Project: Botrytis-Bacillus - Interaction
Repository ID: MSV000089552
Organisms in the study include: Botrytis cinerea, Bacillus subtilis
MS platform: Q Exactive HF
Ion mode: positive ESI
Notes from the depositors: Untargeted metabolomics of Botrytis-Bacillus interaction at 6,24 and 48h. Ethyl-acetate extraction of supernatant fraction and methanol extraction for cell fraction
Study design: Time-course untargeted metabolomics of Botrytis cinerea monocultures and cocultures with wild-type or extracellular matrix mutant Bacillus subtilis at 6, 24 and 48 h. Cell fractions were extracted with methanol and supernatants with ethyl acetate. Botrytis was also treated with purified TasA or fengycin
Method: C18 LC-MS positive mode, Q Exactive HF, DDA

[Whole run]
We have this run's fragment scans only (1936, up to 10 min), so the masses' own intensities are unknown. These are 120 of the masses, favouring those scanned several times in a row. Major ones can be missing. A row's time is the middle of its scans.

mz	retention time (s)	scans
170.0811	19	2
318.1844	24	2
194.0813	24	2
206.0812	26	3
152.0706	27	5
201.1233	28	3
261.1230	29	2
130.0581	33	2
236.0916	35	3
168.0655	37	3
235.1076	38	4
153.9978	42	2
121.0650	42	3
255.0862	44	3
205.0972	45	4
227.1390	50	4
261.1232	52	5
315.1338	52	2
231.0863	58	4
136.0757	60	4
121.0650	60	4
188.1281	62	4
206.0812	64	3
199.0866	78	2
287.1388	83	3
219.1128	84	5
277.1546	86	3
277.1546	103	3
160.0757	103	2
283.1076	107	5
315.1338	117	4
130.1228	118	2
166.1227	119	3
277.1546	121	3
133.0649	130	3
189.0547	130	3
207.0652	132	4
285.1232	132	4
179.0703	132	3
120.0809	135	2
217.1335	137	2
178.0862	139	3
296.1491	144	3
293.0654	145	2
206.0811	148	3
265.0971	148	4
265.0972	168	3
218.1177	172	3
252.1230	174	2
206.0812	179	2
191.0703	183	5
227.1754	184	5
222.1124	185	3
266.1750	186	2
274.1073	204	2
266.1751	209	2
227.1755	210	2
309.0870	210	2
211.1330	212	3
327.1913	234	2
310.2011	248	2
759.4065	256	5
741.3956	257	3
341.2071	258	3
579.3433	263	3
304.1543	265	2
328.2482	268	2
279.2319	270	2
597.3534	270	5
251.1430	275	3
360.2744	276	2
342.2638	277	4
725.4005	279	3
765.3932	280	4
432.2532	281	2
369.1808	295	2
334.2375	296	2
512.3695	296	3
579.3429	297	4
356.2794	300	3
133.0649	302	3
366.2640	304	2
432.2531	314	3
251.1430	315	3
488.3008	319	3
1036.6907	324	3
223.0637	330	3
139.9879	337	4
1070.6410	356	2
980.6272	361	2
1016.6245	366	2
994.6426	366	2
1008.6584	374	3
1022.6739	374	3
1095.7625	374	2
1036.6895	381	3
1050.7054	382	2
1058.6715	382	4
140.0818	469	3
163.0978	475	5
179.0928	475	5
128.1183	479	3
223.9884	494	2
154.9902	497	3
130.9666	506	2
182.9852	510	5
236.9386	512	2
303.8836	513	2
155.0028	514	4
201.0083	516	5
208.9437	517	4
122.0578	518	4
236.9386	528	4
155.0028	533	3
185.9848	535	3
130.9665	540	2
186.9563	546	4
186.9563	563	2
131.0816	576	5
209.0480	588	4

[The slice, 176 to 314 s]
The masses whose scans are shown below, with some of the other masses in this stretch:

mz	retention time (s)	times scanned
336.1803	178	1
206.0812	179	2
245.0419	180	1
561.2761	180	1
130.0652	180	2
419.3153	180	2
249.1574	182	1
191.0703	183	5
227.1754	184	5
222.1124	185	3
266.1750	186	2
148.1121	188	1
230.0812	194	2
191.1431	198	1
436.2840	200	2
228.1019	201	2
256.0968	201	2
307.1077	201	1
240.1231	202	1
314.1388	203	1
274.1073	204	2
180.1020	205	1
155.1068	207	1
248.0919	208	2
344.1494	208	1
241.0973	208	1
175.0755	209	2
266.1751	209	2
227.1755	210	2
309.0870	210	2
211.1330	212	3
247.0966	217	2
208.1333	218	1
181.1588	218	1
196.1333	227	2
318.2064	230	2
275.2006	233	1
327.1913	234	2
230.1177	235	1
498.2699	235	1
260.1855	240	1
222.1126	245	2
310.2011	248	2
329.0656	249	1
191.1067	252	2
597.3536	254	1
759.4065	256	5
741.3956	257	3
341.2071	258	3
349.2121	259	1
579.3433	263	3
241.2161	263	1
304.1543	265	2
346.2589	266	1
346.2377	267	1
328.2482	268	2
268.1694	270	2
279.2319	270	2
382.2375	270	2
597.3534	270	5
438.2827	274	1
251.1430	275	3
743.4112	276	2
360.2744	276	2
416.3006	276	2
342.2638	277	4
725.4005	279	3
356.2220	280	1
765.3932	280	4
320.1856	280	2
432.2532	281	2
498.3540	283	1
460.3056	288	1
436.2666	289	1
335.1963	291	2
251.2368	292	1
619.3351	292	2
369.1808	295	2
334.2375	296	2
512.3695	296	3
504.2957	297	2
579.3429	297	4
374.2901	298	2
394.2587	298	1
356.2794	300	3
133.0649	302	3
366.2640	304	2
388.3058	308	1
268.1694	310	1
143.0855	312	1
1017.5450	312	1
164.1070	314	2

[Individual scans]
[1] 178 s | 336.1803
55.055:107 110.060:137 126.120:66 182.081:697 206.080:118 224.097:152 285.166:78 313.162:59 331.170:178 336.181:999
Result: Small ions: 110.060 C6H8NO+. Candidate ion formulas, none certain: C18H26NO5+, score 0.10.

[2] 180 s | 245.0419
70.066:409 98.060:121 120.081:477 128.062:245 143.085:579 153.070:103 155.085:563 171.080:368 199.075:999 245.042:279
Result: Small ions: 98.060 C5H8NO+.

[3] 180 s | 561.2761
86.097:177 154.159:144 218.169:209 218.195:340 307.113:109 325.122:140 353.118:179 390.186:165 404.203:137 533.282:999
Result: Neutral losses: CO to 533.282. Small ions: 86.097 C5H12N+. Commonly read as 86.097 (leucine or isoleucine immonium), though other structures fit.

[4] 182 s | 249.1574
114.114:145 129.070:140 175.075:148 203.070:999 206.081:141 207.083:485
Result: Composition C12H22N2NaO2+; not identified further. Another ion of the same compound would help confirm this.

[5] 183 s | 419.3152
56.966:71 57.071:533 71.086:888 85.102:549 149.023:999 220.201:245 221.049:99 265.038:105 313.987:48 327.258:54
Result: C26H43O4+; most likely C26H42O4 as [M+H]+. No structure assigned. (p = 0.95). Likely class: Benzene and substituted derivatives.
Peak assignments: 57.071 = C4H9+; 71.086 = C5H11+; 85.102 = C6H13+; 149.023 = C8H5O3+

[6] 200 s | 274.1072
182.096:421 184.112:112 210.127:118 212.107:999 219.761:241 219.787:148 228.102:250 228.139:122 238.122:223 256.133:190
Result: Composition C15H16NO4+; not identified further. (p = 0.99).
Peak assignments: 182.096 = C13H12N+ (loss of C2H4O4); 184.112 = C13H14N+ (loss of C2H2O4); 212.107 = C14H14NO+ (loss of CH2O3); 228.102 = C14H14NO2+ (loss of CH2O2)

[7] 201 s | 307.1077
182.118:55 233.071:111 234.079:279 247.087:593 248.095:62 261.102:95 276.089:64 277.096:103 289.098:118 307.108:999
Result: C18H15N2O3+; most likely C18H14N2O3 as [M+H]+. No structure assigned. (p = 0.93).
Peak assignments: 233.071 = C15H9N2O+ (loss of C3H6O2); 234.079 = C15H10N2O+•; 247.087 = C16H11N2O+ (loss of C2H4O2); 248.095 = C16H12N2O+•; 261.102 = C17H13N2O+ (loss of CH2O2); 276.089 = C17H12N2O2+•; 289.098 = C18H13N2O2+ (loss of H2O); 307.108 = C18H15N2O3+ (precursor)

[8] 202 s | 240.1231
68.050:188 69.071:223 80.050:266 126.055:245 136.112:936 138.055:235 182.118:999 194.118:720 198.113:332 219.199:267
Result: C12H18NO4+; most likely C12H17NO4 as [M+H]+. No structure assigned. (p = 0.97).
Structure candidates for C12H17NO4 [M+H]+, most likely first: 2-[2-(2-hydroxyacetyl)pyrrol-1-yl]-3-methylpentanoic acid, CCC(C)C(C(=O)O)n1cccc1C(=O)CO (0.12); not listed (0.88)
Peak assignments: 68.050 = C4H6N+ (loss of C8H12O4); 69.071 = C5H9+ (loss of C7H9NO4); 80.050 = C5H6N+ (loss of C7H12O4); 126.055 = C6H8NO2+ (loss of C6H10O2); 136.112 = C9H14N+ (loss of C3H4O4); 138.055 = C7H8NO2+ (loss of C5H10O2); 182.118 = C10H16NO2+ (loss of C2H2O2); 194.118 = C11H16NO2+ (loss of CH2O2); 198.113 = C10H16NO3+ (loss of C2H2O)

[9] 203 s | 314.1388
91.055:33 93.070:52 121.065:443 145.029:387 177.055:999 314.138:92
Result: Composition C18H20NO4+; not identified further. (p = 1.00). Likely class: Phenols.
Peak assignments: 93.070 = C7H9+; 121.065 = C8H9O+ (loss of C10H11NO3); 145.029 = C9H5O2+ (loss of C9H15NO2); 177.055 = C10H9O3+ (loss of C8H11NO); 314.138 = C18H20NO4+ (precursor)

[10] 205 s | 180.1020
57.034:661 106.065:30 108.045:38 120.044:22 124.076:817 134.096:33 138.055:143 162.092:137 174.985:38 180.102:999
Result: C10H14NO2+; most likely C10H13NO2 as [M+H]+. No structure assigned. (p = 0.96).
Peak assignments: 57.034 = C3H5O+ (loss of C7H9NO); 108.045 = C6H6NO+ (loss of C4H8O); 124.076 = C7H10NO+ (loss of C3H4O); 134.096 = C9H12N+ (loss of CH2O2); 138.055 = C7H8NO2+ (loss of C3H6); 162.092 = C10H12NO+ (loss of H2O); 180.102 = C10H14NO2+ (precursor)

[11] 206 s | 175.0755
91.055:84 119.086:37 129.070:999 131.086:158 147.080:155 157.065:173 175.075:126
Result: Composition C11H11O2+; not identified further. (p = 1.00).
Peak assignments: 91.055 = C7H7+ (loss of C4H4O2); 129.070 = C10H9+ (loss of CH2O2); 131.086 = C10H11+ (loss of CO2); 147.080 = C10H11O+ (loss of CO); 157.065 = C11H9O+ (loss of H2O); 175.075 = C11H11O2+ (precursor)

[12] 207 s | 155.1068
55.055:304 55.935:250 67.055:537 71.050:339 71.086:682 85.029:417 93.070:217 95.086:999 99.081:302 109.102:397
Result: Composition C9H15O2+; not identified further. (p = 1.00).
Structure candidates, most likely first: 5-pentyl-3H-furan-2-one, CCCCCC1=CCC(=O)O1 as [M+H]+ (0.10); 4-oxononanoic acid, CCCCCC(=O)CCC(=O)O as [M+H-H2O]+ (0.06); not listed (0.84)
Peak assignments: 55.055 = C4H7+ (loss of C5H8O2); 67.055 = C5H7+ (loss of C4H8O2); 71.050 = C4H7O+ (loss of C5H8O); 71.086 = C5H11+ (loss of C4H4O2); 85.029 = C4H5O2+ (loss of C5H10); 93.070 = C7H9+ (loss of C2H6O2); 95.086 = C7H11+ (loss of C2H4O2); 99.081 = C6H11O+ (loss of C3H4O); 109.102 = C8H13+ (loss of CH2O2)

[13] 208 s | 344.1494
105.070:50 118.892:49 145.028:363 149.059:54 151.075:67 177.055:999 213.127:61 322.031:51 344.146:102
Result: Composition C19H22NO5+; not identified further. (p = 1.00).
Peak assignments: 105.070 = C8H9+; 145.028 = C9H5O2+ (loss of C10H17NO3); 149.059 = C9H9O2+ (loss of C10H13NO3); 151.075 = C9H11O2+ (loss of C10H11NO3); 177.055 = C10H9O3+ (loss of C9H13NO2); 213.127 = C15H17O+ (loss of C4H5NO4); 344.146 = C19H22NO5+ (precursor)

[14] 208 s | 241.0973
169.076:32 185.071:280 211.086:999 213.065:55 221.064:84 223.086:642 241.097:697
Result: C14H13N2O2+; most likely C14H12N2O2 as [M+H]+. No structure assigned. (p = 1.00).
Structure candidates for C14H12N2O2 [M+H]+, most likely first: 3-hydroxy-1-(9H-pyrido[3,4-b]indol-1-yl)propan-1-one, O=C(CCO)c1nccc2c1[nH]c1ccccc12 (in silico) (0.21); not listed (0.79)
Peak assignments: 185.071 = C11H9N2O+ (loss of C3H4O); 211.086 = C13H11N2O+ (loss of CH2O); 223.086 = C14H11N2O+ (loss of H2O); 241.097 = C14H13N2O2+ (precursor)

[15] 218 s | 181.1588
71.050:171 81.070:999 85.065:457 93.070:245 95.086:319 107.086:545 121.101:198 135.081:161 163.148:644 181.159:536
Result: Composition C12H21O+; not identified further. (p = 1.00).
Peak assignments: 71.050 = C4H7O+ (loss of C8H14); 81.070 = C6H9+ (loss of C6H12O); 85.065 = C5H9O+ (loss of C7H12); 93.070 = C7H9+ (loss of C5H12O); 95.086 = C7H11+ (loss of C5H10O); 107.086 = C8H11+ (loss of C4H10O); 121.101 = C9H13+ (loss of C3H8O); 163.148 = C12H19+ (loss of H2O); 181.159 = C12H21O+ (precursor)

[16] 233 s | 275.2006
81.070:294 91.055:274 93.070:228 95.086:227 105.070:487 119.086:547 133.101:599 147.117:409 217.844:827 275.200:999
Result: Composition C18H27O2+; not identified further. (p = 1.00). Likely class: Fatty Acyls.
Peak assignments: 81.070 = C6H9+ (loss of C12H18O2); 91.055 = C7H7+ (loss of C11H20O2); 93.070 = C7H9+ (loss of C11H18O2); 95.086 = C7H11+ (loss of C11H16O2); 105.070 = C8H9+ (loss of C10H18O2); 119.086 = C9H11+ (loss of C9H16O2); 133.101 = C10H13+ (loss of C8H14O2); 147.117 = C11H15+ (loss of C7H12O2); 275.200 = C18H27O2+ (precursor)

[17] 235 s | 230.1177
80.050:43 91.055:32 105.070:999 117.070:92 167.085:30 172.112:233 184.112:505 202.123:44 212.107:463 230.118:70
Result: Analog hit: Enfenamic acid | O=C(O)c1ccccc1NCCc1ccccc1 | [M+H]+ | delta -12.0000 | -C. (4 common, 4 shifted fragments) Ion C14H16NO2+, neutral C14H15NO2. The link is tentative.
Peak assignments: 91.055 = C7H7+ (loss of C7H9NO2); 105.070 = C8H9+ (loss of C6H7NO2); 184.112 = C13H14N+ (loss of CH2O2); 212.107 = C14H14NO+ (loss of H2O); 230.118 = C14H16NO2+ (precursor)

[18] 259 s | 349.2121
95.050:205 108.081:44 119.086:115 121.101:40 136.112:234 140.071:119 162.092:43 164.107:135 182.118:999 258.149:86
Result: C19H29N2O4+ fits the precursor's mass; [M+H]+ of C19H28N2O4. Structure not assigned.
Peak assignments: 95.050 = C6H7O+; 108.081 = C7H10N+; 119.086 = C9H11+; 121.101 = C9H13+; 136.112 = C9H14N+; 140.071 = C7H10NO2+; 162.092 = C10H12NO+ (loss of C9H17NO3); 164.107 = C10H14NO+ (loss of C9H15NO3); 182.118 = C10H16NO2+ (loss of C9H13NO2); 258.149 = C16H20NO2+ (loss of C3H9NO2)

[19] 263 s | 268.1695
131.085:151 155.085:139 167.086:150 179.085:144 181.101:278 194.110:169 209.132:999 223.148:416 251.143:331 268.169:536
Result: Composition C18H22NO+; not identified further. (p = 0.99).
Peak assignments: 131.085 = C10H11+ (loss of C8H11NO); 155.085 = C12H11+ (loss of C6H11NO); 167.086 = C13H11+ (loss of C5H11NO); 179.085 = C14H11+ (loss of C4H11NO); 181.101 = C14H13+ (loss of C4H9NO); 194.110 = C15H14+•; 209.132 = C16H17+ (loss of C2H5NO); 223.148 = C17H19+ (loss of CH3NO); 251.143 = C18H19O+ (loss of NH3); 268.169 = C18H22NO+ (precursor)

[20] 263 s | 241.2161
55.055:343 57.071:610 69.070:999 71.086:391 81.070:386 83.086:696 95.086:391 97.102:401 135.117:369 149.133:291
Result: Composition C15H29O2+; not identified further. (p = 1.00).
Peak assignments: 55.055 = C4H7+ (loss of C11H22O2); 57.071 = C4H9+ (loss of C11H20O2); 69.070 = C5H9+ (loss of C10H20O2); 71.086 = C5H11+ (loss of C10H18O2); 81.070 = C6H9+ (loss of C9H20O2); 83.086 = C6H11+ (loss of C9H18O2); 95.086 = C7H11+ (loss of C8H18O2); 97.102 = C7H13+ (loss of C8H16O2)

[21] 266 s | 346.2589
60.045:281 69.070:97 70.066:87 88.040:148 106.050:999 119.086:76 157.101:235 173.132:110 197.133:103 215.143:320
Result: C18H36NO5+; most likely C18H35NO5 as [M+H]+. No structure assigned. (p = 0.94).
Structure candidates for C18H35NO5 [M+H]+, most likely first: CCCCCCCCCCCCC(O)CC(=O)NC(CO)C(=O)O (in silico) (0.09); O=C(CCCCCCCCCCCCCCO)NC(CO)C(=O)O (in silico) (0.05); not listed (0.86)
Peak assignments: 60.045 = C2H6NO+; 69.070 = C5H9+; 70.066 = C4H8N+; 88.040 = C3H6NO2+; 106.050 = C3H8NO3+; 119.086 = C9H11+; 157.101 = C12H13+; 173.132 = C13H17+; 215.143 = C15H19O+

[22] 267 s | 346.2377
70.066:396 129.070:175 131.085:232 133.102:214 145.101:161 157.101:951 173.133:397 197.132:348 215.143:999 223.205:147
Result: Composition C21H32NO3+; not identified further. (p = 1.00).
Peak assignments: 70.066 = C4H8N+; 129.070 = C10H9+; 131.085 = C10H11+; 133.102 = C10H13+; 145.101 = C11H13+; 157.101 = C12H13+ (loss of C9H19NO3); 173.133 = C13H17+ (loss of C8H15NO3); 197.132 = C15H17+ (loss of C6H15NO3); 215.143 = C15H19O+ (loss of C6H13NO2); 223.205 = C15H27O+ (loss of C6H5NO2)

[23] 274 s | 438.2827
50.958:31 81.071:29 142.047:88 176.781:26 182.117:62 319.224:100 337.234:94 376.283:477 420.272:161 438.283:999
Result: C22H41NNaO6+; most likely C22H41NO6 as [M+Na]+. No structure assigned. (p = 0.98).
Structure candidates for C22H41NO6 [M+Na]+, most likely first: CC(O)C(NC(=O)CCCCCCCC1OC1CCCCCCCCO)C(=O)O (in silico) (0.07); CC(O)C(NC(=O)CCCCCCCCCCCCCCCCC(=O)O)C(=O)O (in silico) (0.06); not listed (0.87)
Peak assignments: 81.071 = C6H9+; 142.047 = C4H9NNaO3+; 182.117 = C10H16NO2+; 319.224 = C18H32NaO3+ (loss of C4H9NO3); 376.283 = C21H39NNaO3+ (loss of CH2O3); 420.272 = C22H39NNaO5+ (loss of H2O); 438.283 = C22H41NNaO6+ (precursor)

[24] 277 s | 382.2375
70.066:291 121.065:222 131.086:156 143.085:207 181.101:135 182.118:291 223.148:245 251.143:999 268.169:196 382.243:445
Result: Composition C24H32NO3+; not identified further. (p = 0.96).
Peak assignments: 70.066 = C4H8N+; 121.065 = C8H9O+; 131.086 = C10H11+; 143.085 = C11H11+; 181.101 = C14H13+; 182.118 = C10H16NO2+; 223.148 = C17H19+ (loss of C7H13NO3); 251.143 = C18H19O+ (loss of C6H13NO2); 268.169 = C18H22NO+ (loss of C6H10O2)

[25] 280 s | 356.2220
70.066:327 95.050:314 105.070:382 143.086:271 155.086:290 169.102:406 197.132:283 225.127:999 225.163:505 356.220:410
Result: Composition C22H30NO3+; not identified further. (p = 0.96).
Peak assignments: 70.066 = C4H8N+; 95.050 = C6H7O+; 105.070 = C8H9+; 143.086 = C11H11+; 155.086 = C12H11+; 169.102 = C13H13+ (loss of C9H17NO3); 197.132 = C15H17+ (loss of C7H13NO3); 225.127 = C16H17O+ (loss of C6H13NO2); 356.220 = C22H30NO3+ (precursor)

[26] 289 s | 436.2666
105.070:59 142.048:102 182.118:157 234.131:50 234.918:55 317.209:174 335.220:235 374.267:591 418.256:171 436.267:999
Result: C22H39NNaO6+; most likely C22H39NO6 as [M+Na]+. No structure assigned. (p = 0.98).
Peak assignments: 105.070 = C8H9+; 142.048 = C4H9NNaO3+; 182.118 = C10H16NO2+; 317.209 = C18H30NaO3+ (loss of C4H9NO3); 335.220 = C18H32NaO4+ (loss of C4H7NO2); 374.267 = C21H37NNaO3+ (loss of CH2O3); 436.267 = C22H39NNaO6+ (precursor)

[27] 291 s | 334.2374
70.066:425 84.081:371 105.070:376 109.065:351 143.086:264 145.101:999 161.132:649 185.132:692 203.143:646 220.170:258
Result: Composition C20H32NO3+; not identified further. (p = 1.00).
Peak assignments: 70.066 = C4H8N+; 84.081 = C5H10N+; 105.070 = C8H9+; 109.065 = C7H9O+; 143.086 = C11H11+ (loss of C9H21NO3); 145.101 = C11H13+ (loss of C9H19NO3); 161.132 = C12H17+ (loss of C8H15NO3); 185.132 = C14H17+ (loss of C6H15NO3); 203.143 = C14H19O+ (loss of C6H13NO2); 220.170 = C14H22NO+ (loss of C6H10O2)

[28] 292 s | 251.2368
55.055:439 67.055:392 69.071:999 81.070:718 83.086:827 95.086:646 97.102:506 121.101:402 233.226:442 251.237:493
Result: Composition C17H31O+; not identified further. (p = 1.00).
Peak assignments: 55.055 = C4H7+ (loss of C13H24O); 67.055 = C5H7+ (loss of C12H24O); 69.071 = C5H9+ (loss of C12H22O); 81.070 = C6H9+ (loss of C11H22O); 83.086 = C6H11+ (loss of C11H20O); 95.086 = C7H11+ (loss of C10H20O); 97.102 = C7H13+ (loss of C10H18O); 121.101 = C9H13+ (loss of C8H18O); 233.226 = C17H29+ (loss of H2O); 251.237 = C17H31O+ (precursor)

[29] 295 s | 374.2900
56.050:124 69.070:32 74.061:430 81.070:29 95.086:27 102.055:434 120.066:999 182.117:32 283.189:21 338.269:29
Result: C20H40NO5+; most likely C20H39NO5 as [M+H]+. No structure assigned. (p = 0.99).
Structure candidates for C20H39NO5 [M+H]+, most likely first: CC(O)C(NC(=O)CCCCCCCCCCCCCCCO)C(=O)O (in silico) (0.05); CCCCCCC(O)CCCCCCCCC(=O)NC(C(=O)O)C(C)O (in silico) (0.05); CCCCCCCCCCCCCCC(O)C(=O)NC(C(=O)O)C(C)O (in silico) (0.03); not listed (0.87)
Peak assignments: 56.050 = C3H6N+; 74.061 = C3H8NO+; 102.055 = C4H8NO2+; 120.066 = C4H10NO3+

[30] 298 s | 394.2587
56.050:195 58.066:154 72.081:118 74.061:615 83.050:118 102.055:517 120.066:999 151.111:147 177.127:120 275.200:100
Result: C22H36NO5+; most likely C22H35NO5 as [M+H]+. No structure assigned. (p = 0.92).
Peak assignments: 56.050 = C3H6N+; 58.066 = C3H8N+; 72.081 = C4H10N+; 74.061 = C3H8NO+; 83.050 = C5H7O+; 102.055 = C4H8NO2+; 120.066 = C4H10NO3+; 151.111 = C10H15O+; 177.127 = C12H17O+; 275.200 = C18H27O2+ (loss of C4H9NO3)

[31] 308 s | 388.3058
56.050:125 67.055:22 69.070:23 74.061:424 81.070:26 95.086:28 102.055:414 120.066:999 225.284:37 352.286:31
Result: Composition C21H42NO5+; not identified further. (p = 1.00).
Peak assignments: 56.050 = C3H6N+; 74.061 = C3H8NO+; 102.055 = C4H8NO2+; 120.066 = C4H10NO3+

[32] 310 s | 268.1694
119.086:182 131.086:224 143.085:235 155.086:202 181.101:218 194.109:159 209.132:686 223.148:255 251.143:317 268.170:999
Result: Composition C18H22NO+; not identified further. (p = 0.99).
Peak assignments: 119.086 = C9H11+ (loss of C9H11NO); 131.086 = C10H11+ (loss of C8H11NO); 143.085 = C11H11+ (loss of C7H11NO); 155.086 = C12H11+ (loss of C6H11NO); 181.101 = C14H13+ (loss of C4H9NO); 194.109 = C15H14+•; 209.132 = C16H17+ (loss of C2H5NO); 223.148 = C17H19+ (loss of CH3NO); 251.143 = C18H19O+ (loss of NH3); 268.170 = C18H22NO+ (precursor)

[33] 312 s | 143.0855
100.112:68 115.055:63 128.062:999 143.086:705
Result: Composition C11H11+; not identified further. (p = 0.99).
Peak assignments: 115.055 = C9H7+ (loss of C2H4); 128.062 = C10H8+•; 143.086 = C11H11+ (precursor)

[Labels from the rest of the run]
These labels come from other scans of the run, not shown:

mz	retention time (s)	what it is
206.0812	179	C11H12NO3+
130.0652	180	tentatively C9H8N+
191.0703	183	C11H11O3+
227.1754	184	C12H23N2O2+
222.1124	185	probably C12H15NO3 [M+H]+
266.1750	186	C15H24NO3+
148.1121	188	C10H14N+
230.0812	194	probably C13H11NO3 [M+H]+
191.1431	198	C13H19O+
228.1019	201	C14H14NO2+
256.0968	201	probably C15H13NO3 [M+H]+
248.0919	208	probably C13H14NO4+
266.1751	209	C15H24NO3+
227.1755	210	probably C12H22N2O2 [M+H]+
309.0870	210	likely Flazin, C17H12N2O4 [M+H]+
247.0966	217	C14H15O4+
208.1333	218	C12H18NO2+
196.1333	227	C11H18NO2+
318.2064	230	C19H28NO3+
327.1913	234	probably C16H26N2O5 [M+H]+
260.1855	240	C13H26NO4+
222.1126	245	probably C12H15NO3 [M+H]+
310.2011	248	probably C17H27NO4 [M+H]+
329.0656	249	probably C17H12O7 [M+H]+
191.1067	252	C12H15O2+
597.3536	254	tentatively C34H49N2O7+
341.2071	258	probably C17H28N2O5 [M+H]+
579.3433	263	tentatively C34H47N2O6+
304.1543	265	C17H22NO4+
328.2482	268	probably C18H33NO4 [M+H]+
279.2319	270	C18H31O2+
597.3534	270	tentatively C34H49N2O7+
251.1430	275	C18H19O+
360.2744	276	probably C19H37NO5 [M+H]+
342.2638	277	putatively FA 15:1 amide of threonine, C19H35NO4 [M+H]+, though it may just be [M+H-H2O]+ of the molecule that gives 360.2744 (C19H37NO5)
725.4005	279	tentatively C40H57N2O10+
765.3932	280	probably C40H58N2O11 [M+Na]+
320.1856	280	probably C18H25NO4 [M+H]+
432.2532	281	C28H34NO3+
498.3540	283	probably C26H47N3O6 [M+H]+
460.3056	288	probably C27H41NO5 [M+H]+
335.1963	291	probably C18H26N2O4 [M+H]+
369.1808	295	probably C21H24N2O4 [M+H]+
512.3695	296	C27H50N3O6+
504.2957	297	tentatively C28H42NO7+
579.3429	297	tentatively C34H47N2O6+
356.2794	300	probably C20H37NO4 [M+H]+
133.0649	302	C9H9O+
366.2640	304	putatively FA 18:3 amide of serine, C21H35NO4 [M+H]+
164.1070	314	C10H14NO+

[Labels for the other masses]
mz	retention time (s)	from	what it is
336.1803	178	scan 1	unknown
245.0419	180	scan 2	unknown
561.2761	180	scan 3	unknown
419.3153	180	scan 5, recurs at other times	probably C26H42O4 [M+H]+ (perhaps background, or a peak's tail)
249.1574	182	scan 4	probably C12H22N2NaO2+
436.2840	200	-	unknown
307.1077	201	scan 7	probably C18H14N2O3 [M+H]+
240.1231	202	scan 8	probably C12H17NO4 [M+H]+
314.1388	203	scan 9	C18H20NO4+
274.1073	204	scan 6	C15H16NO4+
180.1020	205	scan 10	probably C10H13NO2 [M+H]+
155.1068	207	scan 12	C9H15O2+
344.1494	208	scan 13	C19H22NO5+
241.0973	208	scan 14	probably C14H12N2O2 [M+H]+
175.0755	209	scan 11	C11H11O2+
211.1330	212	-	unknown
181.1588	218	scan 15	C12H21O+
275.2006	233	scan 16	C18H27O2+
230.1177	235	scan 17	probably C14H15NO2 [M+H]+
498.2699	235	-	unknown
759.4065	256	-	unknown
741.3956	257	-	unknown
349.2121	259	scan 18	probably C19H28N2O4 [M+H]+
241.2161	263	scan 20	C15H29O2+
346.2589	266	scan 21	probably C18H35NO5 [M+H]+
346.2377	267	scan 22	C21H32NO3+
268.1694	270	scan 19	C18H22NO+
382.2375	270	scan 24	C24H32NO3+
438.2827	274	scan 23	probably C22H41NO6 [M+Na]+
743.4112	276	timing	probably [M+H]+ of the molecule that gives 765.3932 (C40H58N2O11)
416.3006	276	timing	probably [M+H]+ of the molecule that gives 438.2827 (C22H41NO6)
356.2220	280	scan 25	C22H30NO3+
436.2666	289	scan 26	probably C22H39NO6 [M+Na]+
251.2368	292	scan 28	C17H31O+
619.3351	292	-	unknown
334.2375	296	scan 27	C20H32NO3+
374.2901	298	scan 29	probably C20H39NO5 [M+H]+
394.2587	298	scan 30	probably C22H35NO5 [M+H]+
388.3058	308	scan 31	C21H42NO5+
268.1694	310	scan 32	C18H22NO+
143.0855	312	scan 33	C11H11+
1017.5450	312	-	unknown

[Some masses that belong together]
- At 274 s, 2 masses probably come from one molecule, C22H41NO6: 438.2827 [M+Na]+ and 416.3006 [M+H]+.
- At 280 s, 2 masses probably come from one molecule, C40H58N2O11: 765.3932 [M+Na]+ and 743.4112 [M+H]+.